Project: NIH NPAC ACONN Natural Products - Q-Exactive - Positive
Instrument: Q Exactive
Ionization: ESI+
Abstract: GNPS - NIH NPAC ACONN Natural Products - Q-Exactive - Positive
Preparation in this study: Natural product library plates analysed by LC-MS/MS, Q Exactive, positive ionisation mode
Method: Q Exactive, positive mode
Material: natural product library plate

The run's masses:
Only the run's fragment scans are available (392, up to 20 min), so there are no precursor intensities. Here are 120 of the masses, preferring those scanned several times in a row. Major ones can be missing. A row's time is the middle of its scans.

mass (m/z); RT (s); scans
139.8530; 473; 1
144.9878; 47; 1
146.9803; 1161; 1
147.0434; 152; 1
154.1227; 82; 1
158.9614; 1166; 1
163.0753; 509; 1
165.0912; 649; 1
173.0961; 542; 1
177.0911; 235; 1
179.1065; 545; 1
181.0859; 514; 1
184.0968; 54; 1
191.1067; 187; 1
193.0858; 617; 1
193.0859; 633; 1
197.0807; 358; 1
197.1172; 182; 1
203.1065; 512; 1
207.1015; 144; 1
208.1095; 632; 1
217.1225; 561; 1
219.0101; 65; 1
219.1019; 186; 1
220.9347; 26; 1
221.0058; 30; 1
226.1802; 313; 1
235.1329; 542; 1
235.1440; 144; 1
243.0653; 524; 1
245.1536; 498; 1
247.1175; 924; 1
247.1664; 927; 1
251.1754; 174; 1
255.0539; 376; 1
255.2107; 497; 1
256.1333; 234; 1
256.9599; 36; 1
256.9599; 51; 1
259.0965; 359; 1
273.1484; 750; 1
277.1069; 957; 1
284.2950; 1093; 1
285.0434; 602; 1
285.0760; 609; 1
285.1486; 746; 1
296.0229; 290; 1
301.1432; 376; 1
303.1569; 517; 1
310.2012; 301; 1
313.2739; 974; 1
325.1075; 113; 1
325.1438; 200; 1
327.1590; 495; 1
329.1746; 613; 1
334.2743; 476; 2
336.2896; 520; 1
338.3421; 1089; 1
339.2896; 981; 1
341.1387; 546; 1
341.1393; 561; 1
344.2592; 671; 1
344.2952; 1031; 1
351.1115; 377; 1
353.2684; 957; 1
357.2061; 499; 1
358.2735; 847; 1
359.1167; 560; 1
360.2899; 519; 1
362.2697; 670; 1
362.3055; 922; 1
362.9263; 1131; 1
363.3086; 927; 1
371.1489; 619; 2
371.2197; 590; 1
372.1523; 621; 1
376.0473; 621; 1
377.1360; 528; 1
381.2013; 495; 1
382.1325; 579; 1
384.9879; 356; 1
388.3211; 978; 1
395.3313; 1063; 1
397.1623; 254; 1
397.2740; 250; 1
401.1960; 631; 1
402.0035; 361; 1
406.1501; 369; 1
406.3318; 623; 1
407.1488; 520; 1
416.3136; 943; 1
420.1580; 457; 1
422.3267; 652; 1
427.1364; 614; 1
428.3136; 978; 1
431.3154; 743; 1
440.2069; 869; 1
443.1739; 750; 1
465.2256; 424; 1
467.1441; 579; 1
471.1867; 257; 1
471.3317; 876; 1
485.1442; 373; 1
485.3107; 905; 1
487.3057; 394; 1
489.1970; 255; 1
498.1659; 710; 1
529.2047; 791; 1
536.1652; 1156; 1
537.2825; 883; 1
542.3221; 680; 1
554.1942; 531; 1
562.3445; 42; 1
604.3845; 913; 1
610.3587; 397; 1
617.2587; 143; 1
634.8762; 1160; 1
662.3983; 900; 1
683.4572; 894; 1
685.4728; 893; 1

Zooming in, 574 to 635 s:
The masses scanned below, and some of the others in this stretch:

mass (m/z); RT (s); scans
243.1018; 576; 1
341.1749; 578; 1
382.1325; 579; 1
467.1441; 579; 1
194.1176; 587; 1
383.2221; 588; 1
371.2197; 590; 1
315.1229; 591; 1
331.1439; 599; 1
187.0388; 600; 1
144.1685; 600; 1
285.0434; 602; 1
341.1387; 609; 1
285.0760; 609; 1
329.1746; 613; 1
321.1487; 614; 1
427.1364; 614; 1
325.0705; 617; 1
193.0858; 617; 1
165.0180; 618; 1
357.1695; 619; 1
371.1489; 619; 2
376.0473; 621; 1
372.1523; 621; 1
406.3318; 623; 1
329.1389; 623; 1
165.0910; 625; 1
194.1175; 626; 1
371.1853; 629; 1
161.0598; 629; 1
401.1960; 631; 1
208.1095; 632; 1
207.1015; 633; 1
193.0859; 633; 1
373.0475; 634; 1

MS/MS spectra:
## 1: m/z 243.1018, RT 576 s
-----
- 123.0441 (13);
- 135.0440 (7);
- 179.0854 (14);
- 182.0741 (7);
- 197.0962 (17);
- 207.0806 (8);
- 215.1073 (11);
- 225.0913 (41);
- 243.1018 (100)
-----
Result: Composition C15H15O3+; not identified further.
Peaks: 123.0441 = C7H7O2+; 135.0440 = C8H7O2+; 179.0854 = C14H11+; 197.0962 = C14H13O+; 207.0806 = C15H11O+; 215.1073 = C14H15O2+; 225.0913 = C15H13O2+; 243.1018 = C15H15O3+ precursor

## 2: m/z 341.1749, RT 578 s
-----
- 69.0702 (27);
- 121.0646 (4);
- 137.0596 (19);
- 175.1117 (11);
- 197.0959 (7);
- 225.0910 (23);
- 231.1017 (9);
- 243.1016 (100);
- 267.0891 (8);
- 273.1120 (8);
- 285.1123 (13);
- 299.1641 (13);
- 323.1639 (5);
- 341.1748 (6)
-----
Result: Composition C21H25O4+; not identified further.
Peaks: 69.0702 = C5H9+; 121.0646 = C8H9O+; 137.0596 = C8H9O2+; 175.1117 = C12H15O+; 197.0959 = C14H13O+; 225.0910 = C15H13O2+; 231.1017 = C14H15O3+; 243.1016 = C15H15O3+; 273.1120 = C16H17O4+; 285.1123 = C17H17O4+; 299.1641 = C19H23O3+; 323.1639 = C21H23O3+; 341.1748 = C21H25O4+ precursor

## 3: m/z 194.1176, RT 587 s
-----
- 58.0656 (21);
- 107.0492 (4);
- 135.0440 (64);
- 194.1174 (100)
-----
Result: [M]+ of C11H16NO2; best candidate, uncertain: (4-carboxyphenyl)methyl-trimethylazanium, C[N+](C)(C)Cc1ccc(C(=O)O)cc1.
Peaks: 58.0656 = C3H8N+; 107.0492 = C7H7O+; 135.0440 = C8H7O2+; 194.1174 = C11H16NO2+ precursor
Chance of each structure for C11H16NO2 [M]+: (4-carboxyphenyl)methyl-trimethylazanium, C[N+](C)(C)Cc1ccc(C(=O)O)cc1, p=0.58; (3-carboxyphenyl)methyl-trimethylazanium, C[N+](C)(C)Cc1cccc(C(=O)O)c1, p=0.06; something else, p=0.36

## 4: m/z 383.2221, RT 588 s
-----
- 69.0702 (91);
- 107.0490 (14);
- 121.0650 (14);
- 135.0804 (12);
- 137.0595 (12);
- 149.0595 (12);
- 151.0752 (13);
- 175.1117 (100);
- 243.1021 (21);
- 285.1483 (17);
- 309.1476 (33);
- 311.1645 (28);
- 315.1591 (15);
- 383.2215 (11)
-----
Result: Composition C24H31O4+; not identified further.
Peaks: 69.0702 = C5H9+; 107.0490 = C7H7O+; 121.0650 = C8H9O+; 135.0804 = C9H11O+; 137.0595 = C8H9O2+; 149.0595 = C9H9O2+; 151.0752 = C9H11O2+; 175.1117 = C12H15O+; 243.1021 = C15H15O3+; 285.1483 = C18H21O3+; 309.1476 = C20H21O3+; 311.1645 = C20H23O3+; 315.1591 = C19H23O4+; 383.2215 = C24H31O4+ precursor

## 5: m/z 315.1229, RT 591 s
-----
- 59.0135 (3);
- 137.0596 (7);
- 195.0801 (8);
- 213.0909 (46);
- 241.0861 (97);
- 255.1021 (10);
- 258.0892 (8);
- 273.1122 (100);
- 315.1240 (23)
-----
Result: Composition C18H19O5+; not identified further.
Peaks: 137.0596 = C8H9O2+; 195.0801 = C14H11O+; 213.0909 = C14H13O2+; 241.0861 = C15H13O3+; 255.1021 = C16H15O3+; 273.1122 = C16H17O4+; 315.1240 = C18H19O5+ precursor

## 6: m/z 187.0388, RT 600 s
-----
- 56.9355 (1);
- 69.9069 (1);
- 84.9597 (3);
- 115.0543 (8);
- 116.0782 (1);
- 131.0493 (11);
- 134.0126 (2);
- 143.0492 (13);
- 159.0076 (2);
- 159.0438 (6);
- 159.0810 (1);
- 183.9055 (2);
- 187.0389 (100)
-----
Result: C11H7O3+; most likely C11H6O3 as [M+H]+. No structure assigned.
Peaks: 115.0543 = C9H7+; 131.0493 = C9H7O+; 143.0492 = C10H7O+; 159.0438 = C10H7O2+; 187.0389 = C11H7O3+ precursor
Chance of each structure for C11H6O3 [M+H]+: pyrano[3,2-b][1]benzofuran-2-one, O=c1ccc2oc3ccccc3c2o1, p=0.18; Psoralen, O=c1ccc2cc3ccoc3cc2o1, p=0.14; furo[2,3-g]chromen-2-one, O=c1cc2cc3occcc3cc2o1, p=0.05; Bakuchicin, O=c1ccc2c(ccc3ccoc32)o1, p=0.05; angelicin, O=c1ccc2ccc3occc3c2o1, p=0.04; something else, p=0.54

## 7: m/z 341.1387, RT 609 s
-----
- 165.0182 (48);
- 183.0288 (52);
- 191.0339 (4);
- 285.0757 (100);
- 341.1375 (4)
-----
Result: 8-Prenylnaringenin, C20H20O5, [M+H]+, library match (level 2). SMILES CC(C)=CCc1c(O)cc(O)c2c1OC(c1ccc(O)cc1)CC2=O Regioisomers cannot be ruled out by MS2.
Peaks: 165.0182 = C8H5O4+; 183.0288 = C8H7O5+; 191.0339 = C10H7O4+; 285.0757 = C16H13O5+; 341.1375 = C20H21O5+ precursor

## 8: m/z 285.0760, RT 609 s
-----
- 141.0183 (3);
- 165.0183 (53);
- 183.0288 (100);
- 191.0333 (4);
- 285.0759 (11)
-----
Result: Composition C16H13O5+; not identified further.
Peaks: 165.0183 = C8H5O4+; 183.0288 = C8H7O5+; 191.0333 = C10H7O4+; 285.0759 = C16H13O5+ precursor

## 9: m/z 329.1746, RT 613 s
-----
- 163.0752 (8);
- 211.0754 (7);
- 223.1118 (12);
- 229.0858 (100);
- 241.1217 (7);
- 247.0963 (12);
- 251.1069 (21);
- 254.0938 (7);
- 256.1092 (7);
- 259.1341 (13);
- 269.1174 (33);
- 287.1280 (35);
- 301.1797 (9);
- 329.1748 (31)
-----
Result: Composition C20H25O4+; not identified further.
Peaks: 163.0752 = C10H11O2+; 211.0754 = C14H11O2+; 223.1118 = C16H15O+; 229.0858 = C14H13O3+; 241.1217 = C16H17O2+; 247.0963 = C14H15O4+; 251.1069 = C17H15O2+; 269.1174 = C17H17O3+; 287.1280 = C17H19O4+; 301.1797 = C19H25O3+; 329.1748 = C20H25O4+ precursor

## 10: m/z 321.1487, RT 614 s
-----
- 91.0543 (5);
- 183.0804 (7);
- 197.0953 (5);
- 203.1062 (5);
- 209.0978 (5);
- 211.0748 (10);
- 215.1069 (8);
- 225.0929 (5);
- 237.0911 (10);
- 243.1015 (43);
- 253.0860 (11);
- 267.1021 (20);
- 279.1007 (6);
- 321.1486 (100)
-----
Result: Composition C21H21O3+; not identified further.
Peaks: 91.0543 = C7H7+; 183.0804 = C13H11O+; 197.0953 = C14H13O+; 203.1062 = C13H15O2+; 211.0748 = C14H11O2+; 215.1069 = C14H15O2+; 237.0911 = C16H13O2+; 243.1015 = C15H15O3+; 253.0860 = C16H13O3+; 267.1021 = C17H15O3+; 279.1007 = C18H15O3+; 321.1486 = C21H21O3+ precursor

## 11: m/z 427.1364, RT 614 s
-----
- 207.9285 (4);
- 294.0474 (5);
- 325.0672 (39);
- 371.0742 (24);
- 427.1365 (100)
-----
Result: Tentative composition C21H24NaO8+.
Peaks: 325.0672 = C16H14NaO6+; 371.0742 = C17H16NaO8+; 427.1365 = C21H24NaO8+ precursor

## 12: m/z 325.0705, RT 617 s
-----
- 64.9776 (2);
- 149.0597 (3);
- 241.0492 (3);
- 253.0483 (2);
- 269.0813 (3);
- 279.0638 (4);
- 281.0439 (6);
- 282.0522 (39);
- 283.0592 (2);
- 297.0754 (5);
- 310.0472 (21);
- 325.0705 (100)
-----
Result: [M+H]+ of C18H12O6, probably Sterigmatocystin, COc1cc2c(c3oc4cccc(O)c4c(=O)c13)C1C=COC1O2.
Peaks: 241.0492 = C14H9O4+; 269.0813 = C16H13O4+; 281.0439 = C16H9O5+; 282.0522 = C16H10O5+•; 283.0592 = C16H11O5+; 297.0754 = C17H13O5+; 310.0472 = C17H10O6+•; 325.0705 = C18H13O6+ precursor
Chance of each structure for C18H12O6 [M+H]+: Sterigmatocystin, COc1cc2c(c3oc4cccc(O)c4c(=O)c13)C1C=COC1O2, p=0.73; something else, p=0.27

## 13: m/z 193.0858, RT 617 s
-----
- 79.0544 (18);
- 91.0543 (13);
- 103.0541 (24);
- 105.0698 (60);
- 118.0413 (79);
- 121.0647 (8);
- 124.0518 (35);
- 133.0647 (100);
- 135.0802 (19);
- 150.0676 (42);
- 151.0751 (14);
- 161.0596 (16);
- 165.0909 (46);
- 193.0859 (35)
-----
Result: Composition C11H13O3+; not identified further.
Peaks: 79.0544 = C6H7+; 91.0543 = C7H7+; 103.0541 = C8H7+; 105.0698 = C8H9+; 118.0413 = C8H6O+•; 121.0647 = C8H9O+; 124.0518 = C7H8O2+•; 133.0647 = C9H9O+; 135.0802 = C9H11O+; 150.0676 = C9H10O2+•; 151.0751 = C9H11O2+; 161.0596 = C10H9O2+; 165.0909 = C10H13O2+; 193.0859 = C11H13O3+ precursor

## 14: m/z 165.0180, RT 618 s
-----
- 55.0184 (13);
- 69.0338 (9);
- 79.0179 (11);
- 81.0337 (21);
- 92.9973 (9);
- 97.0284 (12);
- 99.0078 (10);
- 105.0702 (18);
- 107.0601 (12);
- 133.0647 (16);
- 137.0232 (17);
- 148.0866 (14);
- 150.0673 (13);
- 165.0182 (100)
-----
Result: Mass differences fit CO to 137.0232, C3H2O3 to 79.0179. Fragments with one fitting formula: 99.0078 C4H3O3+, 81.0337 C5H5O+, 79.0179 C5H3O+, 69.0338 C4H5O+. Formula: undetermined. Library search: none.

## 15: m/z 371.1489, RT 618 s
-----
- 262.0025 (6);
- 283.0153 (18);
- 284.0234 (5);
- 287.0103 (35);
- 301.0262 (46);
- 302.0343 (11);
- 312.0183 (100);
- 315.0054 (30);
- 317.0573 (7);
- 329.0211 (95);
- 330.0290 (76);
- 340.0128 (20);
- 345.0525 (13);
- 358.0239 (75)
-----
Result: Composition C21H23O6+; not identified further. A better scan would help confirm this. Some main peaks are unassigned, so the spectrum may be mixed.

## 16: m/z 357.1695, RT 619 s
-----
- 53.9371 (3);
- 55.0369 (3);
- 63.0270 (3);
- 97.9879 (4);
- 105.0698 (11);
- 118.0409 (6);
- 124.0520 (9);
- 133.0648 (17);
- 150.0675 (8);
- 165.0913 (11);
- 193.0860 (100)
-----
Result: [M+H-H2O]+, C21H26O6, C=CCc1cc(OC)c(OC(C)C(O)c2ccc(O)c(OC)c2)c(OC)c1, 4-[2-(2,6-dimethoxy-4-prop-2-enylphenoxy)-1-hydroxypropyl]-2-methoxyphenol [level 2].
Peaks: 105.0698 = C8H9+; 133.0648 = C9H9O+; 165.0913 = C10H13O2+; 193.0860 = C11H13O3+

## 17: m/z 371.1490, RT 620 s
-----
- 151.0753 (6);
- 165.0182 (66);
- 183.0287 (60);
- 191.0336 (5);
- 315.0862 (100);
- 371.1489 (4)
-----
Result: C21H23O6+; most likely C21H22O6 as [M+H]+. No structure assigned.
Peaks: 151.0753 = C9H11O2+; 165.0182 = C8H5O4+; 183.0287 = C8H7O5+; 191.0336 = C10H7O4+; 315.0862 = C17H15O6+; 371.1489 = C21H23O6+ precursor
Chance of each structure for C21H22O6 [M+H]+: 5,7,3'-Trihydroxy-4'-methoxy-8-prenylflavanone, COc1ccc(C2CC(=O)c3c(O)cc(O)c(CC=C(C)C)c3O2)cc1O, p=0.11; something else, p=0.89

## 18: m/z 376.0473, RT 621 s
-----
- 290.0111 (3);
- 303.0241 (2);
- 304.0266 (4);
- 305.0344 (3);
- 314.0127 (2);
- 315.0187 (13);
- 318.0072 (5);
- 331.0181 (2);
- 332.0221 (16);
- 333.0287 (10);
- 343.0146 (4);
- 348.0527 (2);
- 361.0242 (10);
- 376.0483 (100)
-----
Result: Mass differences fit CO to 348.0527. Formula: undetermined. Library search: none.

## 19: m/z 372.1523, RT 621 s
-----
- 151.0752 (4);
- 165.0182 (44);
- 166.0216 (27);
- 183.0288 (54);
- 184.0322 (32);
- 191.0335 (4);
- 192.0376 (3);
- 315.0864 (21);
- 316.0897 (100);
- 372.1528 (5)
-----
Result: Composition C21H23O6+; not identified further. What was isolated is the M+1 isotope of that ion.

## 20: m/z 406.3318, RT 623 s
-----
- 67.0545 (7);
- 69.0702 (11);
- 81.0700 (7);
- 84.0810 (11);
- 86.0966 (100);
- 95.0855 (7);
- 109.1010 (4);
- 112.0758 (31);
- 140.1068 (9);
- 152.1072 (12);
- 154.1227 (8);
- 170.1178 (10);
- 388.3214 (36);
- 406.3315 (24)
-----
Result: A weak lead: FA 20:3;O2 amide of piperidine, C25H43NO3, [M+H]+.
Peaks: 67.0545 = C5H7+; 69.0702 = C5H9+; 81.0700 = C6H9+; 84.0810 = C5H10N+; 86.0966 = C5H12N+; 95.0855 = C7H11+; 112.0758 = C6H10NO+; 140.1068 = C8H14NO+; 152.1072 = C9H14NO+; 154.1227 = C9H16NO+; 170.1178 = C9H16NO2+; 388.3214 = C25H42NO2+; 406.3315 = C25H44NO3+ precursor

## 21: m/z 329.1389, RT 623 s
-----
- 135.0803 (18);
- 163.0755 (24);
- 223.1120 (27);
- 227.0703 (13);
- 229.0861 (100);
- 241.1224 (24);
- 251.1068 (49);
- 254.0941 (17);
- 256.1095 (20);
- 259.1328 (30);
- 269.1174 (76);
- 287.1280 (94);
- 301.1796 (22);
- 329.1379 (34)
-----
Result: Tentative composition C19H21O5+.
Peaks: 135.0803 = C9H11O+; 163.0755 = C10H11O2+; 223.1120 = C16H15O+; 227.0703 = C14H11O3+; 229.0861 = C14H13O3+; 241.1224 = C16H17O2+; 251.1068 = C17H15O2+; 254.0941 = C16H14O3+•; 256.1095 = C16H16O3+•; 259.1328 = C16H19O3+; 269.1174 = C17H17O3+; 287.1280 = C17H19O4+; 329.1379 = C19H21O5+ precursor

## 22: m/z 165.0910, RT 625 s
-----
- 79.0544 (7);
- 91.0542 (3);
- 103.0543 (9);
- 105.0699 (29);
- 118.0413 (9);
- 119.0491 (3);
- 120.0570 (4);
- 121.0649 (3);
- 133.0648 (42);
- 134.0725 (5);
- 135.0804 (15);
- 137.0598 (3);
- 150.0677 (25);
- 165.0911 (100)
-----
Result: Composition C10H13O2+; not identified further.
Peaks: 79.0544 = C6H7+; 91.0542 = C7H7+; 103.0543 = C8H7+; 105.0699 = C8H9+; 118.0413 = C8H6O+•; 119.0491 = C8H7O+; 121.0649 = C8H9O+; 133.0648 = C9H9O+; 134.0725 = C9H10O+•; 135.0804 = C9H11O+; 137.0598 = C8H9O2+; 150.0677 = C9H10O2+•; 165.0911 = C10H13O2+ precursor
Chance of each structure: 1-(3,4-dimethoxyphenyl)ethanol, COc1ccc(C(C)O)cc1OC as [M+H-H2O]+, p=0.26; 3,4-Dimethoxystyrene, C=Cc1ccc(OC)c(OC)c1 as [M+H]+, p=0.04; 3,4-Dimethoxyphenethyl alcohol, COc1ccc(CCO)cc1OC as [M+H-H2O]+, p=0.04; something else, p=0.66

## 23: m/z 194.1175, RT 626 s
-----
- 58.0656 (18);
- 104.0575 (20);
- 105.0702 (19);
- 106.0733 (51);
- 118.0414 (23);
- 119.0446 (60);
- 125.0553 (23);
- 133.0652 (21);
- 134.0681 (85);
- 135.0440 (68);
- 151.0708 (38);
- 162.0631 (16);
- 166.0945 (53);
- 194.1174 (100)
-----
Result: Composition C11H16NO2+; not identified further. Some main peaks are unassigned, so the spectrum may be mixed.

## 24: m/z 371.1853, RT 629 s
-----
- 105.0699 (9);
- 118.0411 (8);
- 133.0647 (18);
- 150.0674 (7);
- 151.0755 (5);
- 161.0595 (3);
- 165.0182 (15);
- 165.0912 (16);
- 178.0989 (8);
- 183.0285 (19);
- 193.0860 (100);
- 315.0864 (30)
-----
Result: Composition C22H27O5+; not identified further.
Peaks: 105.0699 = C8H9+; 133.0647 = C9H9O+; 151.0755 = C9H11O2+; 165.0182 = C8H5O4+; 165.0912 = C10H13O2+; 183.0285 = C8H7O5+; 193.0860 = C11H13O3+

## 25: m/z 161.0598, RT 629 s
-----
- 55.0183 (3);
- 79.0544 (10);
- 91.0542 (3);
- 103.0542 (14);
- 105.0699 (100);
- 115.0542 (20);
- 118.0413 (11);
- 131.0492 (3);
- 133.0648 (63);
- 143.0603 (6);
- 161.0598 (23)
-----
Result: Composition C10H9O2+; not identified further. May be an in-source fragment.
Peaks: 79.0544 = C6H7+; 103.0542 = C8H7+; 105.0699 = C8H9+; 115.0542 = C9H7+; 118.0413 = C8H6O+•; 133.0648 = C9H9O+; 161.0598 = C10H9O2+ precursor

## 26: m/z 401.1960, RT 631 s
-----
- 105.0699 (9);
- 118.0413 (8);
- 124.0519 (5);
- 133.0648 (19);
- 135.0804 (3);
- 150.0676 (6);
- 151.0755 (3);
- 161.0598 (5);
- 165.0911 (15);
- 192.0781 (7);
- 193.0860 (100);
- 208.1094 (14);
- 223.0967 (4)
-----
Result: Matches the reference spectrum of 2-(4-Allyl-2,6-dimethoxyphenoxy)-1-(3,4,5-trimethoxyphenyl)-1-propanol. Formula C23H30O7, ion [M+H-H2O]+, structure C=CCc1cc(OC)c(OC(C)C(O)c2cc(OC)c(OC)c(OC)c2)c(OC)c1.
Peaks: 105.0699 = C8H9+; 133.0648 = C9H9O+; 135.0804 = C9H11O+; 151.0755 = C9H11O2+; 161.0598 = C10H9O2+; 165.0911 = C10H13O2+; 193.0860 = C11H13O3+; 208.1094 = C12H16O3+•; 223.0967 = C12H15O4+

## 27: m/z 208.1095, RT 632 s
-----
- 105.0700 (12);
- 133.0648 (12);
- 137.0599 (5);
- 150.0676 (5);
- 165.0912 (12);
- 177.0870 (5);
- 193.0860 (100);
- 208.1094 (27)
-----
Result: Putatively alpha-Asarone (C12H16O3, [M]+): CC=Cc1cc(OC)c(OC)cc1OC.
Peaks: 105.0700 = C8H9+; 133.0648 = C9H9O+; 137.0599 = C8H9O2+; 165.0912 = C10H13O2+; 193.0860 = C11H13O3+; 208.1094 = C12H16O3+ precursor

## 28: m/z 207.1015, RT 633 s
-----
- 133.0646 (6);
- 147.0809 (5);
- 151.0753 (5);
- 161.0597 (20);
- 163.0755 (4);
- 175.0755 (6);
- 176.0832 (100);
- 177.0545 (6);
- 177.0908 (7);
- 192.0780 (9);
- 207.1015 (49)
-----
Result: Composition C12H15O3+; not identified further.
Peaks: 133.0646 = C9H9O+; 147.0809 = C10H11O+; 151.0753 = C9H11O2+; 161.0597 = C10H9O2+; 175.0755 = C11H11O2+; 176.0832 = C11H12O2+•; 177.0545 = C10H9O3+; 177.0908 = C11H13O2+; 207.1015 = C12H15O3+ precursor

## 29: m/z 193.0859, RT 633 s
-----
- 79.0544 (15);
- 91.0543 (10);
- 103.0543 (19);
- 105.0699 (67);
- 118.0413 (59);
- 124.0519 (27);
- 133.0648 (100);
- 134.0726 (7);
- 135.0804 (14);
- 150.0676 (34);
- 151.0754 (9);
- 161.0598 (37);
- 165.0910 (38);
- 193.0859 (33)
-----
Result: Composition C11H13O3+; not identified further.
Peaks: 79.0544 = C6H7+; 91.0543 = C7H7+; 103.0543 = C8H7+; 105.0699 = C8H9+; 118.0413 = C8H6O+•; 124.0519 = C7H8O2+•; 133.0648 = C9H9O+; 135.0804 = C9H11O+; 150.0676 = C9H10O2+•; 151.0754 = C9H11O2+; 161.0598 = C10H9O2+; 165.0910 = C10H13O2+; 193.0859 = C11H13O3+ precursor

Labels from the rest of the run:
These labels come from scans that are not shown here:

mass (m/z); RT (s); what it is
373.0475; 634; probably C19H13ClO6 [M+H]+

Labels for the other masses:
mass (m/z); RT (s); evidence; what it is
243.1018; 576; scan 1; C15H15O3+
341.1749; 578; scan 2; C21H25O4+
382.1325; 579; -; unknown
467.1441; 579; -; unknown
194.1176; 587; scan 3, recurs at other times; tentatively (4-carboxyphenyl)methyl-trimethylazanium, C11H16NO2 [M]+, usually a lab contaminant (perhaps background, or a peak's tail)
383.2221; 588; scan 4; C24H31O4+
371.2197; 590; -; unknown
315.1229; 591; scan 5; C18H19O5+
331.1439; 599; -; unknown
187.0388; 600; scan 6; probably C11H6O3 [M+H]+
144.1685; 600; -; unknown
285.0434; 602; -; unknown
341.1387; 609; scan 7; putatively 8-Prenylnaringenin, C20H20O5 [M+H]+
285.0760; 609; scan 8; C16H13O5+
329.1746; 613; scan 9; C20H25O4+
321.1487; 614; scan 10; C21H21O3+
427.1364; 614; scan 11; tentatively C21H24NaO8+
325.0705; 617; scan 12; likely Sterigmatocystin, C18H12O6 [M+H]+
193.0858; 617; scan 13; C11H13O3+
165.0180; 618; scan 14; unknown
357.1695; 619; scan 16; putatively 4-[2-(2,6-dimethoxy-4-prop-2-enylphenoxy)-1-hydroxypropyl]-2-methoxyphenol, C21H26O6 [M+H-H2O]+
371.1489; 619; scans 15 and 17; probably C21H22O6 [M+H]+
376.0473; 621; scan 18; unknown
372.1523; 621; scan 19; perhaps an isotope peak of C21H23O6+
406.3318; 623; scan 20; tentatively FA 20:3;O2 amide of piperidine, C25H43NO3 [M+H]+
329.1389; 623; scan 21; tentatively C19H21O5+
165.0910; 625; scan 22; C10H13O2+
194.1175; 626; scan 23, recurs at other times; probably C11H16NO2+ (the spectrum may be mixed) (perhaps background, or a peak's tail)
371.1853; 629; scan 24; C22H27O5+
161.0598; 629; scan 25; C10H9O2+
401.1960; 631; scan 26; putatively 2-(4-Allyl-2,6-dimethoxyphenoxy)-1-(3,4,5-trimethoxyphenyl)-1-propanol, C23H30O7 [M+H-H2O]+
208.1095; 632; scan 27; putatively alpha-Asarone, C12H16O3 [M]+
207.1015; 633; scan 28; C12H15O3+
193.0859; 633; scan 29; C11H13O3+